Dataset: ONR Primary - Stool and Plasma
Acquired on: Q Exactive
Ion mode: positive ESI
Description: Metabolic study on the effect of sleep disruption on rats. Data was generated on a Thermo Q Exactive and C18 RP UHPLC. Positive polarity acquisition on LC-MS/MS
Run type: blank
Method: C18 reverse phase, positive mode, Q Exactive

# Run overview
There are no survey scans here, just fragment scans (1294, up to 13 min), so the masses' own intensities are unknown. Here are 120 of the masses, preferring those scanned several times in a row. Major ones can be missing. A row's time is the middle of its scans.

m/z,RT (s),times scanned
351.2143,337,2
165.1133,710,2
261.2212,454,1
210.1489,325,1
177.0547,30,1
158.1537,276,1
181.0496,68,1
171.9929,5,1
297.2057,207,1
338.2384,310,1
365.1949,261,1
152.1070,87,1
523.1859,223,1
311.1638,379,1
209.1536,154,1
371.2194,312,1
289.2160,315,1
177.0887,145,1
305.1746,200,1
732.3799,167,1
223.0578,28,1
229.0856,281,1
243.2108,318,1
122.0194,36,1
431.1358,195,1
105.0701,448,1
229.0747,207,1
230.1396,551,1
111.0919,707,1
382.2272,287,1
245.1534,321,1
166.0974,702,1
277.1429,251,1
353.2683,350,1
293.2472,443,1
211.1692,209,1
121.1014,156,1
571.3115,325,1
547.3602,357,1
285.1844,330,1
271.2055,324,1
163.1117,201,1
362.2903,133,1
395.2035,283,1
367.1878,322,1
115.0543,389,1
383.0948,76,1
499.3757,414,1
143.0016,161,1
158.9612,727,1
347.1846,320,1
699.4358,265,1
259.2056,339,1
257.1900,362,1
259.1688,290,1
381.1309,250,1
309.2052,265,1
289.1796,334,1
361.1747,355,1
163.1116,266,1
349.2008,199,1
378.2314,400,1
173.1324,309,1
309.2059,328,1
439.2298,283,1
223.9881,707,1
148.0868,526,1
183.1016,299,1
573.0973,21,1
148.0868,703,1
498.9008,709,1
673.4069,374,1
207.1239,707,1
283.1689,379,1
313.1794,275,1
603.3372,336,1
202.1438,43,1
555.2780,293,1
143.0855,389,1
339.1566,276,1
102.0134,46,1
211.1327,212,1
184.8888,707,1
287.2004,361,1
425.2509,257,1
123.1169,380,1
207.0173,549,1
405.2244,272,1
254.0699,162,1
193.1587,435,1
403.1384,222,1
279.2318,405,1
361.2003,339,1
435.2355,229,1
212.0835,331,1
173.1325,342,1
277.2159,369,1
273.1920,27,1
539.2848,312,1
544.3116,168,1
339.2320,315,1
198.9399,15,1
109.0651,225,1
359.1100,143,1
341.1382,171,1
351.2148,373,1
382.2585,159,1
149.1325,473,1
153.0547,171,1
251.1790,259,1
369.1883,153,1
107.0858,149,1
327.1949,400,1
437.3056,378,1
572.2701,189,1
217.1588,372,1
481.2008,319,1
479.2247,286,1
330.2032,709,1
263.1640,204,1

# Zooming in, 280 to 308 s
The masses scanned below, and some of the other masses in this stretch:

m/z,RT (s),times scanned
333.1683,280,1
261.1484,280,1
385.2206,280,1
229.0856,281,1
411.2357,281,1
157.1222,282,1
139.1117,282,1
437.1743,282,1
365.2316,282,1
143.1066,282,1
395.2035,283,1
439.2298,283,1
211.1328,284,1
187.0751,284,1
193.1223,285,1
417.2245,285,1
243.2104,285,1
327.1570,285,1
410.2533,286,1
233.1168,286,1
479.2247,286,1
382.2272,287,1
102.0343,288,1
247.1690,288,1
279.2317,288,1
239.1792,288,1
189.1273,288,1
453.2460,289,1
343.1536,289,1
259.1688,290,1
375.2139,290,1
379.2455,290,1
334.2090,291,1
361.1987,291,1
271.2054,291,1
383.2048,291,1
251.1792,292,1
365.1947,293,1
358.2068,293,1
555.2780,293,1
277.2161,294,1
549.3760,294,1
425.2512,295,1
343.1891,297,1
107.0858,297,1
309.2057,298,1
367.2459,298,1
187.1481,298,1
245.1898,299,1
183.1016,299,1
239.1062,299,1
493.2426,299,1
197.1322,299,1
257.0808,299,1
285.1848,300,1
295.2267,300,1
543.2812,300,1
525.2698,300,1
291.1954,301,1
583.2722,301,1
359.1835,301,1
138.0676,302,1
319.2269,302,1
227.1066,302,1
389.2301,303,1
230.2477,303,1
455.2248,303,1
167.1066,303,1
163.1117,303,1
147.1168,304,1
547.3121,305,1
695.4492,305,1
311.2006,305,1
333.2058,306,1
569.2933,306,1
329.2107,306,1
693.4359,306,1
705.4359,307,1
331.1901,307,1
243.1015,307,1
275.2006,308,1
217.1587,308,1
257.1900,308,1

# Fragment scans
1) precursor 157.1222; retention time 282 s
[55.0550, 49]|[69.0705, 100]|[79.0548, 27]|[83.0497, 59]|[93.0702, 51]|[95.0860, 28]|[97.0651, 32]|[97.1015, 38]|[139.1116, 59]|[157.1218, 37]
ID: C9H17O2+; most likely C9H16O2 as [M+H]+. No structure assigned. Likely class: Lactones.
Possible structures for C9H16O2 [M+H]+ (probability):
  Delta-nonalactone, CCCCC1CCCC(=O)O1 (0.28)
  -Nonanolactone, CCCCCC1CCC(=O)O1 (0.14)
  3-Methyl-4-octanolide, CCCCC1OC(=O)CC1C (0.05)
  4-Hydroxynonenal, CCCCCC(O)C=CC=O (0.03)
  not listed (0.50)

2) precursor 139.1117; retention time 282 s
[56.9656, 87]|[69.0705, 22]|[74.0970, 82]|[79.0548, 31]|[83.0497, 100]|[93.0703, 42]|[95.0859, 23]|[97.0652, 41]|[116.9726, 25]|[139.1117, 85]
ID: Comes out with scan 1, and the two masses fit one molecule, C9H16O2, as [M+H]+ there and [M+H-H2O]+ here. The ion is then C9H15O+.
Possible structures for C9H14O [M+H]+ (probability):
  2,4-Nonadienal, CCCCC=CC=CC=O (0.28)
  7-methylocta-2,4-dienal, CC(C)CC=CC=CC=O (0.03)
  not listed (0.69)

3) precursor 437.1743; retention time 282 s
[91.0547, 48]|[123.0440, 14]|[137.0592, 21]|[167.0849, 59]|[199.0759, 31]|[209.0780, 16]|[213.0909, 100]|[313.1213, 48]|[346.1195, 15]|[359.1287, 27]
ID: Losses from the precursor: C6H6 to 359.1287. Low-mass fragments fit 123.0440 C7H7O2+, 91.0547 C7H7+. Possible markers: 91.0547 (benzyl or tropylium).

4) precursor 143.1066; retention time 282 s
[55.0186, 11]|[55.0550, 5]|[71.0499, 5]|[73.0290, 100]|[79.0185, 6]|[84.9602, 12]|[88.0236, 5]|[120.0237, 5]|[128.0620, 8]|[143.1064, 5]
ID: The ion is C8H15O2+.

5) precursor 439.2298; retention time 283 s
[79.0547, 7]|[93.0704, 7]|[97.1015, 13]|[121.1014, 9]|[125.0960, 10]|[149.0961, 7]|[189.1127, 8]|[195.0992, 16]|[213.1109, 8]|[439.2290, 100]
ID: Tentative composition C21H36NaO8+.

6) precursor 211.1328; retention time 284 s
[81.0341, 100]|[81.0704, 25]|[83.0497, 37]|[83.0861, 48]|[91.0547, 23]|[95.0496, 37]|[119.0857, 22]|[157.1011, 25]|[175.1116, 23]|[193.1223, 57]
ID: The ion is C12H19O3+.

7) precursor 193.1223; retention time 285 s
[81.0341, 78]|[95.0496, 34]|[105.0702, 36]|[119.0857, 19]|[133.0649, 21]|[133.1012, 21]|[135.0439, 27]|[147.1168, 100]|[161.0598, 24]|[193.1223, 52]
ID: The ion is C12H17O2+.

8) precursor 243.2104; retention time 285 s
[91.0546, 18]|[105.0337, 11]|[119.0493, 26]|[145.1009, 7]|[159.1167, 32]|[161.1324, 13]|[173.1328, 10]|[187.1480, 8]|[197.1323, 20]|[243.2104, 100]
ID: The ion is C18H27+.

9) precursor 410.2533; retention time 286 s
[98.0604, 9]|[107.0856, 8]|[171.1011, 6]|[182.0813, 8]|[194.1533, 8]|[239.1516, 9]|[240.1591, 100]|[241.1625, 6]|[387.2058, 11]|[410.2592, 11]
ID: Tentative composition C22H36NO6+.

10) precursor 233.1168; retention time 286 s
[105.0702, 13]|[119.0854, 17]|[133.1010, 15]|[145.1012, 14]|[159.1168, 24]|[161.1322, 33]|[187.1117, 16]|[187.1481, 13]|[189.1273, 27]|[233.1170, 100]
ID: The ion is C14H17O3+.

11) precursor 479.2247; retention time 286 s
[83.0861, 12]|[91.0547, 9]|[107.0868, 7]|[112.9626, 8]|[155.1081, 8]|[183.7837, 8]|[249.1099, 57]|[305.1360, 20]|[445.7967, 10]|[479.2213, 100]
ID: Low-mass fragments fit 91.0547 C7H7+, 83.0861 C6H11+. Possible markers: 91.0547 (benzyl or tropylium).

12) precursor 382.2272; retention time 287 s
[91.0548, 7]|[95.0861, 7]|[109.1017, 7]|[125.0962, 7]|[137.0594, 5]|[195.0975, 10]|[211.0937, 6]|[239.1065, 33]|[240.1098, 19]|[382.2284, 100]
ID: Low-mass fragments fit 125.0962 C8H13O+, 109.1017 C8H13+, 95.0861 C7H11+, 91.0548 C7H7+. Possible markers: 91.0548 (benzyl or tropylium).

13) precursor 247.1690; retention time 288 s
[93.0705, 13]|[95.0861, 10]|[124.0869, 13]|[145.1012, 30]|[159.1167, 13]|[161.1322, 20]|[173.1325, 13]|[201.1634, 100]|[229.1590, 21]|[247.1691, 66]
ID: The ion is C16H23O2+.

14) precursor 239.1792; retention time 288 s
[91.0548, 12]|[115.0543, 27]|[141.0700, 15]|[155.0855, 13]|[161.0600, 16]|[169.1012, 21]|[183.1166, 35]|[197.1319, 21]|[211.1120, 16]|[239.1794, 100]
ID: The ion is C18H23+. May be an in-source fragment.

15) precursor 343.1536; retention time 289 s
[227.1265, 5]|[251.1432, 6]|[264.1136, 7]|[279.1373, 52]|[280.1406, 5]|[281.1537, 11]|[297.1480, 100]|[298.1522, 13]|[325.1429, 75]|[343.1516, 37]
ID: Losses from the precursor: H2O to 325.1429, CH2O2 to 297.1480, CH2O2 + H2O to 279.1373. C20H23O5+; most likely C20H22O5 as [M+H]+. No structure assigned.

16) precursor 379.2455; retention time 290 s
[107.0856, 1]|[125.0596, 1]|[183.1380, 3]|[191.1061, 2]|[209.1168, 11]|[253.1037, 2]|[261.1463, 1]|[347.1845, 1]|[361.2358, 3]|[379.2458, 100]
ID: Losses from the precursor: H2O to 361.2358. Tentative composition C20H36NaO5+.
Possible structures for C20H36O5 [M+Na]+ (probability):
  13,14-dihydro Prostaglandin E1, CCCCCC(O)CCC1C(O)CC(=O)C1CCCCCCC(=O)O (0.25)
  not listed (0.75)

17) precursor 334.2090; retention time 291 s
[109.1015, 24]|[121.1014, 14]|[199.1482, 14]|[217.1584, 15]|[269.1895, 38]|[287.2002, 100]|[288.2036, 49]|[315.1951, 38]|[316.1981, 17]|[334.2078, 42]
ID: C20H29O4+; most likely C20H28O4 as [M+H]+. No structure assigned. What was isolated is the M+1 isotope of that ion.

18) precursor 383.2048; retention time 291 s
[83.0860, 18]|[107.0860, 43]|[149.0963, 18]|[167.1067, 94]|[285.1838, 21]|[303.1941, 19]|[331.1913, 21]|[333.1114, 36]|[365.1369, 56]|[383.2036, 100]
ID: Tentative composition C18H32NaO7+. This spectrum alone may not be enough to confirm it.
Possible structures for C18H32O7 [M+Na]+ (probability):
  Tributyl citrate, CCCCOC(=O)CC(O)(CC(=O)OCCCC)C(=O)OCCCC (0.43)
  not listed (0.57)

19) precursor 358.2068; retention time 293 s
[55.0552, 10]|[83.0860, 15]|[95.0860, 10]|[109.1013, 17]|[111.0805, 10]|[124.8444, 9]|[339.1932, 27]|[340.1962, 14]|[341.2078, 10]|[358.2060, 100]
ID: Losses from the precursor: H2O to 340.1962. C20H30NaO4+; most likely C20H30O4 as [M+Na]+. No structure assigned. What was isolated is the M+1 isotope of that ion.

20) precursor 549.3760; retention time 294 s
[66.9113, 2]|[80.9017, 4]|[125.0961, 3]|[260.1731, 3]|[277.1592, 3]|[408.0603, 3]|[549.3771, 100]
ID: Tentative composition C30H54NaO7+. This ion alone may not settle the call.

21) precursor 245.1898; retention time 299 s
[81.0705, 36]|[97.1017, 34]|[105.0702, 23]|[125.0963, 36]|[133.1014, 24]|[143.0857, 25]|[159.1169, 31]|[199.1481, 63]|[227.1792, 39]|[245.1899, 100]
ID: The ion is C17H25O+.

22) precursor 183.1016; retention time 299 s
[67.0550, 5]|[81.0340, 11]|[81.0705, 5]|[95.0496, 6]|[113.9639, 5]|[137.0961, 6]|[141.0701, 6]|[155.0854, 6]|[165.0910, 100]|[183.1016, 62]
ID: C10H15O3+; most likely C10H14O3 as [M+H]+. No structure assigned.

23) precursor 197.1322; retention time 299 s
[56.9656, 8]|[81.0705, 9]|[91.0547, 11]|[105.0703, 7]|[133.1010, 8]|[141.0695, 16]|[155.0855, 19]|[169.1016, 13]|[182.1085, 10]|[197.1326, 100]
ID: The ion is C15H17+.

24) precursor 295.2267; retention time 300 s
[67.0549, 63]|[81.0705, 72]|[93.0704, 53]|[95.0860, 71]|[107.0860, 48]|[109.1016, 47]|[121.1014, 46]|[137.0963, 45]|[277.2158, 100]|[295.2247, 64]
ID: Tentative: FA 18:3;O (C18H30O3, [M+H]+). The places of the oxygens and of any double bond are not determined. Class: fatty acid.

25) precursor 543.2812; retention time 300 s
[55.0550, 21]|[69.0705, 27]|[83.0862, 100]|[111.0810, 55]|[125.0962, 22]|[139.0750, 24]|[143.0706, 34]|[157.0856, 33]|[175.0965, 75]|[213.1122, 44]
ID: Low-mass fragments fit 143.0706 C7H11O3+, 125.0962 C8H13O+, 111.0810 C7H11O+.

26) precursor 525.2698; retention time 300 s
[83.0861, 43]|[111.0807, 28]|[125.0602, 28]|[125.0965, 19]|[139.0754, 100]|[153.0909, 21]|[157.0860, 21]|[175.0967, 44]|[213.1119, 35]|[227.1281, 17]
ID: Low-mass fragments fit 157.0860 C8H13O3+, 125.0965 C8H13O+, 125.0602 C7H9O2+, 111.0807 C7H11O+, 83.0861 C6H11+. Formula candidates: C27H41O10+ 0.67. The first would be C27H40O10 as [M+H]+.

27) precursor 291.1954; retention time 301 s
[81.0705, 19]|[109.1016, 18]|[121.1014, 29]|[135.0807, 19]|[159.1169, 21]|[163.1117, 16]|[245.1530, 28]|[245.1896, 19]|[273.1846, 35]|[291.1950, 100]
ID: The ion is C18H27O3+.

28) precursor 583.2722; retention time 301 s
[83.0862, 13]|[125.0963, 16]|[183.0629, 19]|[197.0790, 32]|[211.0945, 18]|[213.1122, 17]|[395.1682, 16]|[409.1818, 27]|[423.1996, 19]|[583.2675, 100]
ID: Low-mass fragments fit 125.0963 C8H13O+.

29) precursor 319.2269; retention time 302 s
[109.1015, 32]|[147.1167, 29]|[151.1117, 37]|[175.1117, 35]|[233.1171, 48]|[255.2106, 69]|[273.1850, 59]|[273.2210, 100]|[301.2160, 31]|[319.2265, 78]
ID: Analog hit: 7-hydroxy-1,4a-dimethyl-9-oxo-7-propan-2-yl-2,3,4,4b,5,6,10,10a-octahydrophenanthrene-1-carboxylic acid | CC(C)C1(O)C=C2C(=O)CC3C(C)(C(=O)O)CCCC3(C)C2CC1 | [M+H-H2O]+ | delta +2.0157 | +H2. Ion formula C20H31O3+. The link is tentative.

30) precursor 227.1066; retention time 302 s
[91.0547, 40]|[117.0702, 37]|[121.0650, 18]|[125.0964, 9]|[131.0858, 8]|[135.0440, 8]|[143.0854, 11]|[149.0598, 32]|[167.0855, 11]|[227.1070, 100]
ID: The ion is C15H15O2+.

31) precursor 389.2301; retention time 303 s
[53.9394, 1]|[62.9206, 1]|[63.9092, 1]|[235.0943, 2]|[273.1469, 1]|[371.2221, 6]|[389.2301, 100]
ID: Tentative composition C21H34NaO5+.

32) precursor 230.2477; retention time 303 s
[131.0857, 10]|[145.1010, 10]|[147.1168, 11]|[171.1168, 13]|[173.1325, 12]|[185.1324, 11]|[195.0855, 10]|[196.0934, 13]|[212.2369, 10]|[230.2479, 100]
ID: Losses from the precursor: H2O to 212.2369. Tentative composition C14H32NO+.

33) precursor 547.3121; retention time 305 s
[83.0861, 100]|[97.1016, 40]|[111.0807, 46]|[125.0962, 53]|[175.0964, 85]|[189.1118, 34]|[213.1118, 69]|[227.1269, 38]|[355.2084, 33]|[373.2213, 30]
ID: Tentative composition C27H47O11+.

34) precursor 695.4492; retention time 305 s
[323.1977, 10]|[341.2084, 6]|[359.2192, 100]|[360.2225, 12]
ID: The ion is C40H64NaO8+.

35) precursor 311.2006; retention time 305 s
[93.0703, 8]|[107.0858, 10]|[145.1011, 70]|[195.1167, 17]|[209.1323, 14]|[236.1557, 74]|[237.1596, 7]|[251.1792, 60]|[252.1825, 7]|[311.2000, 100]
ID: The ion is C21H27O2+.

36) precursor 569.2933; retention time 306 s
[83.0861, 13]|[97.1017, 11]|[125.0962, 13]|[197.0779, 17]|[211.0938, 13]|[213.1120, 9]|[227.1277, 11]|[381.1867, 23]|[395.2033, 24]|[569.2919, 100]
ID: Tentative composition C27H46NaO11+.

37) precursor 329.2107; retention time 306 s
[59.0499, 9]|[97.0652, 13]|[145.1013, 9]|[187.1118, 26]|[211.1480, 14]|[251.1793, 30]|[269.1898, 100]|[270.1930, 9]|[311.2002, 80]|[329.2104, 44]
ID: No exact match. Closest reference: 9-hydroxy-7-(2-hydroxypropan-2-yl)-1,4a-dimethyl-2,3,4,9,10,10a-hexahydrophenanthrene-1-carboxylic acid, CC(C)(O)c1ccc2c(c1)C(O)CC1C(C)(C(=O)O)CCCC21C ([M+H-H2O]+ 315.1955), shifted by +14.0157 (+CH2). That gives C21H29O3+. The formula is firmer than the structure.

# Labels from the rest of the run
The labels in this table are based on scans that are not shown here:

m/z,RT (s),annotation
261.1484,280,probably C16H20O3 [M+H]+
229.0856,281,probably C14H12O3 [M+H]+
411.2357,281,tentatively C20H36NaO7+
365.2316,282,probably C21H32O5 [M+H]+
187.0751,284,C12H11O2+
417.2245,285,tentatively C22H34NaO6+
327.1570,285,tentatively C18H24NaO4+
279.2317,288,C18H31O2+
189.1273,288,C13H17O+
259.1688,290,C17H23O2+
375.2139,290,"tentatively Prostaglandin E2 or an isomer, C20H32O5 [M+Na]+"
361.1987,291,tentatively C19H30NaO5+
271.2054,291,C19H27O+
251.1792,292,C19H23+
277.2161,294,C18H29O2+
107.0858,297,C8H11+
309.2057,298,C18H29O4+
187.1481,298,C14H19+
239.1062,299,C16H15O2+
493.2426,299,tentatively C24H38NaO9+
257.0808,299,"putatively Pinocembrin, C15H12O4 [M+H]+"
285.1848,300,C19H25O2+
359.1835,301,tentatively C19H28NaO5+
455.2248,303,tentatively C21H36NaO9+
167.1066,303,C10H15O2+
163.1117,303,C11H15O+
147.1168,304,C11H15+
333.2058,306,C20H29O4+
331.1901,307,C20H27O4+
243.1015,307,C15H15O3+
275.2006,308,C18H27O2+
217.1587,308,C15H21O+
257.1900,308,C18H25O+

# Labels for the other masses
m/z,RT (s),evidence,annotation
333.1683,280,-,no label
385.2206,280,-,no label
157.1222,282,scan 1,probably C9H16O2 [M+H]+
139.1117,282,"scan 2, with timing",probably [M+H-H2O]+ of the molecule that gives 157.1222 (C9H16O2)
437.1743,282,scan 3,no label
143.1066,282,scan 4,C8H15O2+
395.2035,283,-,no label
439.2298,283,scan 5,tentatively C21H36NaO8+
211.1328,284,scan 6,C12H19O3+
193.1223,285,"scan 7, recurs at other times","C12H17O2+ (perhaps background, or a peak's tail)"
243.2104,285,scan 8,C18H27+
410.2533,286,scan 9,tentatively C22H36NO6+
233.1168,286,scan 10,C14H17O3+
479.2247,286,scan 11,no label
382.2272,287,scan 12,no label
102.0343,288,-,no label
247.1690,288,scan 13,C16H23O2+
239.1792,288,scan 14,probably C18H23+
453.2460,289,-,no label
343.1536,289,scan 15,probably C20H22O5 [M+H]+
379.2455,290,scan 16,tentatively C20H36NaO5+
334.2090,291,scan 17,perhaps an isotope peak of C20H29O4+
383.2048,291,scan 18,tentatively C18H32NaO7+
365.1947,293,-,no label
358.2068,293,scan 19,perhaps an isotope peak of C20H30NaO4+
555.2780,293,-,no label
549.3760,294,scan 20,tentatively C30H54NaO7+
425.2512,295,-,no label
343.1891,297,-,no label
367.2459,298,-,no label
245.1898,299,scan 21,C17H25O+
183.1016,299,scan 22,probably C10H14O3 [M+H]+
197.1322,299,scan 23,C15H17+
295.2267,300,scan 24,"tentatively FA 18:3;O or an isomer, C18H30O3 [M+H]+"
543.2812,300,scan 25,no label
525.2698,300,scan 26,no label
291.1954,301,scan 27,C18H27O3+
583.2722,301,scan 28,no label
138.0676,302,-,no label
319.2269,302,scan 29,C20H31O3+
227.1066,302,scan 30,C15H15O2+
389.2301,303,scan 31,tentatively C21H34NaO5+
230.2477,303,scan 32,tentatively C14H32NO+
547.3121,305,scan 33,tentatively C27H47O11+
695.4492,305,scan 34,C40H64NaO8+
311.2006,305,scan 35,C21H27O2+
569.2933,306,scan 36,tentatively C27H46NaO11+
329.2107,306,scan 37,C21H29O3+
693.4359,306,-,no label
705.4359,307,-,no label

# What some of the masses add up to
- At 282 s, 2 masses probably come from one molecule, C9H16O2: 157.1222 [M+H]+ and 139.1117 [M+H-H2O]+.